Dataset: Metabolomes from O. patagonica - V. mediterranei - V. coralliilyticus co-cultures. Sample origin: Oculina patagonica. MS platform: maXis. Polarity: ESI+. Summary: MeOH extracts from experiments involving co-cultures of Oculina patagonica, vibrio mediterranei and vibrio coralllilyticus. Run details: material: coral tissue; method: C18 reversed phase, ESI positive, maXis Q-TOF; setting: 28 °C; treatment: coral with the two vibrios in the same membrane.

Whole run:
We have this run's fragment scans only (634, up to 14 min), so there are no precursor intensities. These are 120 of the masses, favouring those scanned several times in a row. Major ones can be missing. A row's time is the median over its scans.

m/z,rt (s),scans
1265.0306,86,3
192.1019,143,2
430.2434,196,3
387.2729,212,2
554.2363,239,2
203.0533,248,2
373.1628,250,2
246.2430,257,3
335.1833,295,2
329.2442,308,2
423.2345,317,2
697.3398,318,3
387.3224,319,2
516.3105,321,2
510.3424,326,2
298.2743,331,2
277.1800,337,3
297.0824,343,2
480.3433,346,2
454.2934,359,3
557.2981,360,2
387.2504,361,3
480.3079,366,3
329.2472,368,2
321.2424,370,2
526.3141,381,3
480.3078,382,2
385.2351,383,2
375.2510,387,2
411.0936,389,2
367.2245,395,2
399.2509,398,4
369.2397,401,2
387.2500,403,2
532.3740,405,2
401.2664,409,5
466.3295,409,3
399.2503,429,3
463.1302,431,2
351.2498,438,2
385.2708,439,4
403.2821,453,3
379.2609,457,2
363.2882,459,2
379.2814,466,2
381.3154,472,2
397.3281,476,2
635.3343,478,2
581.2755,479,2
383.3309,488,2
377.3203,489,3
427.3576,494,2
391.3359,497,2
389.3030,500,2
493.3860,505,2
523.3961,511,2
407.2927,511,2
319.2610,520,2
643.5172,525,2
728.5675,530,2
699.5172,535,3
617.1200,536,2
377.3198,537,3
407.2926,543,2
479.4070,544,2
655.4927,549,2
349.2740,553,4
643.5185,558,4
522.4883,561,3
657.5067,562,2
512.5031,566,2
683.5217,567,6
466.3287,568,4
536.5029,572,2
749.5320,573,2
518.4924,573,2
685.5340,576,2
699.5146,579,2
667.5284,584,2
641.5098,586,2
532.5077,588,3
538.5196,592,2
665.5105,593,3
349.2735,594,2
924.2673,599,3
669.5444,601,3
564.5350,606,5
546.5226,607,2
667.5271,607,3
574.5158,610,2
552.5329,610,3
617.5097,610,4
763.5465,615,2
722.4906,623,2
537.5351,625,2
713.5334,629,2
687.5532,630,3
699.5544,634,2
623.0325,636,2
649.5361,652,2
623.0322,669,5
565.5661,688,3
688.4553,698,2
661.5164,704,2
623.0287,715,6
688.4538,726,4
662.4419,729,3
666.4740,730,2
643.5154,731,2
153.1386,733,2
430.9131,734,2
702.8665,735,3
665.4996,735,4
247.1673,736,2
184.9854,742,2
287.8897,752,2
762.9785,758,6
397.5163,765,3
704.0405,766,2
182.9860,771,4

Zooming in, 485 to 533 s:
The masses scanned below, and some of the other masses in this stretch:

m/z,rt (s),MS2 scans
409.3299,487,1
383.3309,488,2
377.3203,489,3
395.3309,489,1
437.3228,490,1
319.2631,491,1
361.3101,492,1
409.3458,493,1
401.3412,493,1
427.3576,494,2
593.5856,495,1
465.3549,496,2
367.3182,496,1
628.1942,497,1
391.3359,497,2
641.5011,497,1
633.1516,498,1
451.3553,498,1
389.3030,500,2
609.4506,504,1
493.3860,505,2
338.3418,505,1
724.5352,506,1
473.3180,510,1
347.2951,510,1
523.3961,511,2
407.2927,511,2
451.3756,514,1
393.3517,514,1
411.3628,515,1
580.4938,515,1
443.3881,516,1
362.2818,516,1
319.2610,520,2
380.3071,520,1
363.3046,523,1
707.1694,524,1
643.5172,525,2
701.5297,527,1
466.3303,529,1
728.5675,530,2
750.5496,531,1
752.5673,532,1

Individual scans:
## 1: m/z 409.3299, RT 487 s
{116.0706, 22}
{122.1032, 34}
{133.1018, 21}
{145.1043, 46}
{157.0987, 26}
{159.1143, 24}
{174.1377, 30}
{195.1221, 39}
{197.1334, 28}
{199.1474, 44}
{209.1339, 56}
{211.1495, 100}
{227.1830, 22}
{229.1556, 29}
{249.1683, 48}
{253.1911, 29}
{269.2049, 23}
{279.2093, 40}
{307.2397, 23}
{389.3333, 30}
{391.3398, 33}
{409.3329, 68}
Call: Ion formula probably C25H45O4+. Another ion of the same compound would help confirm this. Some main peaks are unassigned, so the spectrum may be mixed.

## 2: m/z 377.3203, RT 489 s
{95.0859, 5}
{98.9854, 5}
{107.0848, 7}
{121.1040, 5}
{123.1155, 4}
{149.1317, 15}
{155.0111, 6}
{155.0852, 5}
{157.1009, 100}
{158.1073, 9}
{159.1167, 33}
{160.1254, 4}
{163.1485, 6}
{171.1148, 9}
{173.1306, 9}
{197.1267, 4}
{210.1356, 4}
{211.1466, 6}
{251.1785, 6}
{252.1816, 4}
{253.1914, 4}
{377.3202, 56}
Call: Ion formula probably C28H41+.
Peaks:
  377.3202 = C28H41+ precursor
  251.1785 = C19H23+
  211.1466 = C16H19+
  163.1485 = C12H19+
  159.1167 = C12H15+
  157.1009 = C12H13+
  155.0852 = C12H11+
  149.1317 = C11H17+
  107.0848 = C8H11+
  95.0859 = C7H11+

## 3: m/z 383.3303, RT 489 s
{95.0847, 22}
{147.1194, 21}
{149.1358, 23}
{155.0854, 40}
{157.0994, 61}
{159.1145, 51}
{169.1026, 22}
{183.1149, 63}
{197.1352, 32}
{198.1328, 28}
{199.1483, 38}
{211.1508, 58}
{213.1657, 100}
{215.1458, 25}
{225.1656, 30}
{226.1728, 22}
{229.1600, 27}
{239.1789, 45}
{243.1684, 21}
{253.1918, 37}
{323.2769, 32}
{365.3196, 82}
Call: The ion is C27H43O+. Some main peaks are unassigned, so the spectrum may be mixed.

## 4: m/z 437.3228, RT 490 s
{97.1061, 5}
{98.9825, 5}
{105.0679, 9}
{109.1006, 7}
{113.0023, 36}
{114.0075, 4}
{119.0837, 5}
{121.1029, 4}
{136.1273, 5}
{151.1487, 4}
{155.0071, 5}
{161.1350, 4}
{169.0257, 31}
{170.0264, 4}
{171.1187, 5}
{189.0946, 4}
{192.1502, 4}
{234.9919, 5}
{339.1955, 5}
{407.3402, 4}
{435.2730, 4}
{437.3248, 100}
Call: Small ions: 151.1487 C11H19+.

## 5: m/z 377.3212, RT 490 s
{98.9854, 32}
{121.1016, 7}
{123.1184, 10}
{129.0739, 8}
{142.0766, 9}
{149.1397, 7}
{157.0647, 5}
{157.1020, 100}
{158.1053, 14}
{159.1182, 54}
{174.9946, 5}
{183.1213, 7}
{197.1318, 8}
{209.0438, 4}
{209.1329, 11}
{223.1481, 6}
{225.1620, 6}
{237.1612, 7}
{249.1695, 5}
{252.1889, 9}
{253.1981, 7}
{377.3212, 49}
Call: Ion formula probably C28H41+.
Peaks:
  377.3212 = C28H41+ precursor
  223.1481 = C17H19+
  209.1329 = C16H17+
  197.1318 = C15H17+
  159.1182 = C12H15+
  157.1020 = C12H13+
  121.1016 = C9H13+

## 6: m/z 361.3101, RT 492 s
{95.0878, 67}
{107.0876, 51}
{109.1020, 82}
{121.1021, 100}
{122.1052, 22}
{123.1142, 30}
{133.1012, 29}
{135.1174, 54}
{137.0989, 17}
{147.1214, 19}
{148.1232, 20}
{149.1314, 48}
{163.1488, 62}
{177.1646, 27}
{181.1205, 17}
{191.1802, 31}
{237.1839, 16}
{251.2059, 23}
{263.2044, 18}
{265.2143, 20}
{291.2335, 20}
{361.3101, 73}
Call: Ion formula probably C24H41O2+.
Peaks:
  361.3101 = C24H41O2+ precursor
  291.2335 = C19H31O2+ (loss of C5H10)
  265.2143 = C17H29O2+ (loss of C7H12)
  237.1839 = C15H25O2+
  191.1802 = C14H23+
  177.1646 = C13H21+
  163.1488 = C12H19+
  149.1314 = C11H17+
  135.1174 = C10H15+
  133.1012 = C10H13+
  121.1021 = C9H13+
  109.1020 = C8H13+

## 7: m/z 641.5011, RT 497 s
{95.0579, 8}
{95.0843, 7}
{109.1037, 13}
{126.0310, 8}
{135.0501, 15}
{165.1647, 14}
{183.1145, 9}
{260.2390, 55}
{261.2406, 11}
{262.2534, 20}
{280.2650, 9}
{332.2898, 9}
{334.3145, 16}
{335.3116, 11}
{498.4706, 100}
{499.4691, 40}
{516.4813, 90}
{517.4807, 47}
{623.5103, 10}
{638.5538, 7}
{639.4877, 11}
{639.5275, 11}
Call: Small ions: 165.1647 C12H21+.

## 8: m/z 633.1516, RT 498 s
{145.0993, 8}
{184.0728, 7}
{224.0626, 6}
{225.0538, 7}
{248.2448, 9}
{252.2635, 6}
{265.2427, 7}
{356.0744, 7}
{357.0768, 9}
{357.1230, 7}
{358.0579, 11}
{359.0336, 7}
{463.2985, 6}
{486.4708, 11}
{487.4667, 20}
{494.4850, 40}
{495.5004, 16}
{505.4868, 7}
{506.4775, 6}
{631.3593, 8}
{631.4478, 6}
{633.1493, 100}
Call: Not annotated.

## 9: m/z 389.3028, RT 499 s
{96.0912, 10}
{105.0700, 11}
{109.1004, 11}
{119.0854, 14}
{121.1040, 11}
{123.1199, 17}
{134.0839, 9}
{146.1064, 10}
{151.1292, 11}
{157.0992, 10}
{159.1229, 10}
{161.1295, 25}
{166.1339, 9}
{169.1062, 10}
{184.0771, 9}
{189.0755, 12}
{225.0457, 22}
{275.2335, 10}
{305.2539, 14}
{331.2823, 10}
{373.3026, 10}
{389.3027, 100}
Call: Small ions: 159.1229 C6H15N4O+, 119.0854 C9H11+, 105.0700 C8H9+.

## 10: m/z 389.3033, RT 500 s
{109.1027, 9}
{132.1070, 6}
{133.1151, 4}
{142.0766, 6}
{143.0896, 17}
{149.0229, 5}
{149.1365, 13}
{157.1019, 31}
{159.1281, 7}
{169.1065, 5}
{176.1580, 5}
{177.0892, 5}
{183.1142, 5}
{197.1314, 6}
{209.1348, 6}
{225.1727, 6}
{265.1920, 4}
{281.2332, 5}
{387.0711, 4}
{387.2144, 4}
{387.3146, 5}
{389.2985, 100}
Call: Small ions: 157.1019 C12H13+.

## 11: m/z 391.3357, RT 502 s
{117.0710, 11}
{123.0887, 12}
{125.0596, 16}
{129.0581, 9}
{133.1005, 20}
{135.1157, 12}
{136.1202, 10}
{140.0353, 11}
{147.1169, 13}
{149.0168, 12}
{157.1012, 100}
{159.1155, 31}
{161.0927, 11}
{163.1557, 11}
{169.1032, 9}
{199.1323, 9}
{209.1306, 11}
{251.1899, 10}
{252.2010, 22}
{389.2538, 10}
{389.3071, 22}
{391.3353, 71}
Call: Small ions: 163.1557 C6H19N4O+, 157.1012 C12H13+, 147.1169 C11H15+, 117.0710 C9H9+.

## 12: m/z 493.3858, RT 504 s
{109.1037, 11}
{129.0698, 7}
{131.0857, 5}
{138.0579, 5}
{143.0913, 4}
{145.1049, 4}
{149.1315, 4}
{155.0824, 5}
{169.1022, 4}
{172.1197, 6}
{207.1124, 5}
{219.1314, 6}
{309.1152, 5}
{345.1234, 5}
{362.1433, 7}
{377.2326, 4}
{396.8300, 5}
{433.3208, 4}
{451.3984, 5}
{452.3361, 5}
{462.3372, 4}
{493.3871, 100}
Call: Small ions: 169.1022 C13H13+, 131.0857 C10H11+, 129.0698 C10H9+.

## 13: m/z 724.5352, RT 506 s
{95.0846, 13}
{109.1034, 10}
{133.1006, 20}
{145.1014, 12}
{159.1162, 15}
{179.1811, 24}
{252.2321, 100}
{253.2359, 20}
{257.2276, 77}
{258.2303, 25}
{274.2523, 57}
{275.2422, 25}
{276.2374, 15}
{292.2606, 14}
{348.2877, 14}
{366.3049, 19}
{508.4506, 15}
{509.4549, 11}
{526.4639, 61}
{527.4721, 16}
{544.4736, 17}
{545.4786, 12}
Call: Probably HexCer 35:4;O3, C41H73NO9, as [M+H]+.
Peaks:
  545.4786 = C32H65O6+
  544.4736 = C35H62NO3+
  526.4639 = C35H60NO2+
  509.4549 = C32H61O4+
  274.2523 = C19H32N+
  257.2276 = C19H29+
  252.2321 = C16H30NO+
  179.1811 = C13H23+
  159.1162 = C12H15+
  145.1014 = C11H13+
  133.1006 = C10H13+
  95.0846 = C7H11+

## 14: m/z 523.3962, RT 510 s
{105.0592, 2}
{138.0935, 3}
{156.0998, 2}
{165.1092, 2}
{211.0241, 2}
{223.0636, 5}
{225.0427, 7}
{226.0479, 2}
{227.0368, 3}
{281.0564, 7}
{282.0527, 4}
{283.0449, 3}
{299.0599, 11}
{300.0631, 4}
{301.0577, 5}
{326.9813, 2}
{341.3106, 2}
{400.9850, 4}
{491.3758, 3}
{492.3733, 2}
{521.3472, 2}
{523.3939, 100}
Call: Likely siloxane background ion. This scan alone may not settle the call.

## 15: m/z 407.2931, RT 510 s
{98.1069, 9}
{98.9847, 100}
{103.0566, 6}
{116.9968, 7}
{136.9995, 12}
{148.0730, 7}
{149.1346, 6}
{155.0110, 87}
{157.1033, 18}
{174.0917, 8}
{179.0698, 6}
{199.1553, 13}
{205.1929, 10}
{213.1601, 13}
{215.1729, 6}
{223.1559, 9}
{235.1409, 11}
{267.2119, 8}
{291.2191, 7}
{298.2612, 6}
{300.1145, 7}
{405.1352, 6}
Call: Ion formula probably C21H44O5P+. This scan alone may not settle the call.
Peaks:
  155.0110 = C3H8O5P+
  136.9995 = C3H6O4P+
  98.9847 = H4O4P+

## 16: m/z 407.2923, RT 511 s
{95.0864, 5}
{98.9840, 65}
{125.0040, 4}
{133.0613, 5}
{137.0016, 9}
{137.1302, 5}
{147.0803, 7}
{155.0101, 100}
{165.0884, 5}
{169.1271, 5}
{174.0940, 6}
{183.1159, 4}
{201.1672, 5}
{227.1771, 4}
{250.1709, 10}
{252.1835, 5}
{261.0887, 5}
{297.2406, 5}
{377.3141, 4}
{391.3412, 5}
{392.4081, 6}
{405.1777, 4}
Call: Ion formula probably C21H44O5P+.
Peaks:
  155.0101 = C3H8O5P+
  147.0803 = C10H11O+
  98.9840 = H4O4P+
  95.0864 = C7H11+

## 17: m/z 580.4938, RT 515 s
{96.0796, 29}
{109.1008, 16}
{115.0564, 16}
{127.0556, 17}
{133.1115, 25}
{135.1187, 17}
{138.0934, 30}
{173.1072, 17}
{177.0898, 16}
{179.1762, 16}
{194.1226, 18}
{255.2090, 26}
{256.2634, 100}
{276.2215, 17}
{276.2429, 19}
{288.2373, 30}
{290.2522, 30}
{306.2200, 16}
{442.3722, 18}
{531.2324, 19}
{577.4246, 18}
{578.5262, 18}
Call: Ion formula probably C35H66NO5+. Some main peaks are unassigned, so the spectrum may be mixed.

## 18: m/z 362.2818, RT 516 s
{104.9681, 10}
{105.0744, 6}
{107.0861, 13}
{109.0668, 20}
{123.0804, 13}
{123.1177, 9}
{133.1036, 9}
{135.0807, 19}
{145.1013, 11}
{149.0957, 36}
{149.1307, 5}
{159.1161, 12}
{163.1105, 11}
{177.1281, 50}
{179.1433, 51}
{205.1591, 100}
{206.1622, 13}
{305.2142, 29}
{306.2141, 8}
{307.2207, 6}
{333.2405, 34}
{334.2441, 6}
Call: Small ions: 145.1013 C11H13+, 123.1177 C9H15+, 107.0861 C8H11+.

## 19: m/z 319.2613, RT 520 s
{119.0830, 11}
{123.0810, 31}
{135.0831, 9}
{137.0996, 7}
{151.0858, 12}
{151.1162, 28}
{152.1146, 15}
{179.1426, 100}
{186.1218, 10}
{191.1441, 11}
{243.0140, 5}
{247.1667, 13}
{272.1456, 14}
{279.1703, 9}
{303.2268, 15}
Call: Ranked ion formulas (unconfirmed): C21H35O2+ 0.25.

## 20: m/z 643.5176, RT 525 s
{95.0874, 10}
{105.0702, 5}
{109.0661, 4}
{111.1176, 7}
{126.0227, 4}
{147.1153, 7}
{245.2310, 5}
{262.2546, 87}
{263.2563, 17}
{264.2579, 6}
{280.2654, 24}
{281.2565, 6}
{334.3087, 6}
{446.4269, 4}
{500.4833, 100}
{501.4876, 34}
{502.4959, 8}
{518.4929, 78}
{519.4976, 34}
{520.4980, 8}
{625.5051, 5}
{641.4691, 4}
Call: Tentatively CCCCCCCCCC=CCCC=CC(O)C(COP(=O)(O)CCN)NC(=O)CCCCCCCCCCCCCCC or a related isomer (C36H71N2O5P, [M+H]+). Likely class: Sphingolipids.
Ranked candidates for C36H71N2O5P [M+H]+:
  CCCCCCCCCC=CCCC=CC(O)C(COP(=O)(O)CCN)NC(=O)CCCCCCCCCCCCCCC (34%)
  not listed (66%)
Peaks:
  625.5051 = C36H70N2O4P+ (loss of H2O)
  518.4929 = C34H64NO2+
  502.4959 = C34H64NO+
  500.4833 = C34H62NO+
  334.3087 = C22H40NO+
  280.2654 = C18H34NO+
  262.2546 = C18H32N+
  111.1176 = C8H15+
  105.0702 = C8H9+

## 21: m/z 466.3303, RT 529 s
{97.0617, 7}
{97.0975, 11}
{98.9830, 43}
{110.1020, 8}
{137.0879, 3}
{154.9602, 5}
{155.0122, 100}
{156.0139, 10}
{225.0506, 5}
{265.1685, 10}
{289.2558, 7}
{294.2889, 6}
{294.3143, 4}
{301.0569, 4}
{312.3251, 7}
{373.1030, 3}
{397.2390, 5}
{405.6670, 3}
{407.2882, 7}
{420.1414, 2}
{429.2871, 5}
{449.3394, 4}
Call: Ion formula probably C23H49NO6P+.

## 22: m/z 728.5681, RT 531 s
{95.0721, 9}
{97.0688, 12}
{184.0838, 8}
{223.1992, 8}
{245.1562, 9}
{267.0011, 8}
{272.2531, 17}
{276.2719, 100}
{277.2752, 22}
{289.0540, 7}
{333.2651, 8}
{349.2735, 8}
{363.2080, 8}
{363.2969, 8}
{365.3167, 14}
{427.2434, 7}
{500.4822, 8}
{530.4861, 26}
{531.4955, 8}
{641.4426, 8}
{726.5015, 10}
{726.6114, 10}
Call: Ion formula probably C41H78NO9+. Some main peaks are unassigned, so the spectrum may be mixed.

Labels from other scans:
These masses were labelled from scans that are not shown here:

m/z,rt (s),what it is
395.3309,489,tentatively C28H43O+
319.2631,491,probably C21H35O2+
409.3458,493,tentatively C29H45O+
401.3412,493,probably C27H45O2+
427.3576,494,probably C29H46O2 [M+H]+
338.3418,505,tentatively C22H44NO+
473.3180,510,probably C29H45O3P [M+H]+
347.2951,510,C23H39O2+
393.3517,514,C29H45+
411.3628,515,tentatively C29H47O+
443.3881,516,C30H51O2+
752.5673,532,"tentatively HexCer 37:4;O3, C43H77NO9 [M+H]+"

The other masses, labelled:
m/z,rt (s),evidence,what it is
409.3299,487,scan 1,tentatively C25H45O4+ (the spectrum may be mixed)
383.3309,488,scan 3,probably C27H43O+ (the spectrum may be mixed)
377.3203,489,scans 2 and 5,tentatively C28H41+
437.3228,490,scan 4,unknown
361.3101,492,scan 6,tentatively C24H41O2+
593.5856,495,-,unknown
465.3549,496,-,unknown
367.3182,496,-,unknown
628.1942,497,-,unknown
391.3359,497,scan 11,unknown
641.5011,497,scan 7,unknown
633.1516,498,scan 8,unknown
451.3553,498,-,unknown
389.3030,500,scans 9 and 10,unknown
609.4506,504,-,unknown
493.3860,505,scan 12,unknown
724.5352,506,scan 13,"likely HexCer 35:4;O3, C41H73NO9 [M+H]+"
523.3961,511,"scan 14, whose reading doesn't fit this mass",unknown
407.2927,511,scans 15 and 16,tentatively C21H44O5P+
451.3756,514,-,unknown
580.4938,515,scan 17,tentatively C35H66NO5+ (the spectrum may be mixed)
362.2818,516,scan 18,unknown
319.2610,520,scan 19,unknown
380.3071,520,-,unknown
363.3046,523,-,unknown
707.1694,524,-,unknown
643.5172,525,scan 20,"tentatively CCCCCCCCCC=CCCC=CC(O)C(COP(=O)(O)CCN)NC(=O)CCCCCCCCCCCCCCC or an isomer, C36H71N2O5P [M+H]+"
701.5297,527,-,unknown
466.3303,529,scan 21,tentatively C23H49NO6P+
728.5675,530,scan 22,tentatively C41H78NO9+ (the spectrum may be mixed)
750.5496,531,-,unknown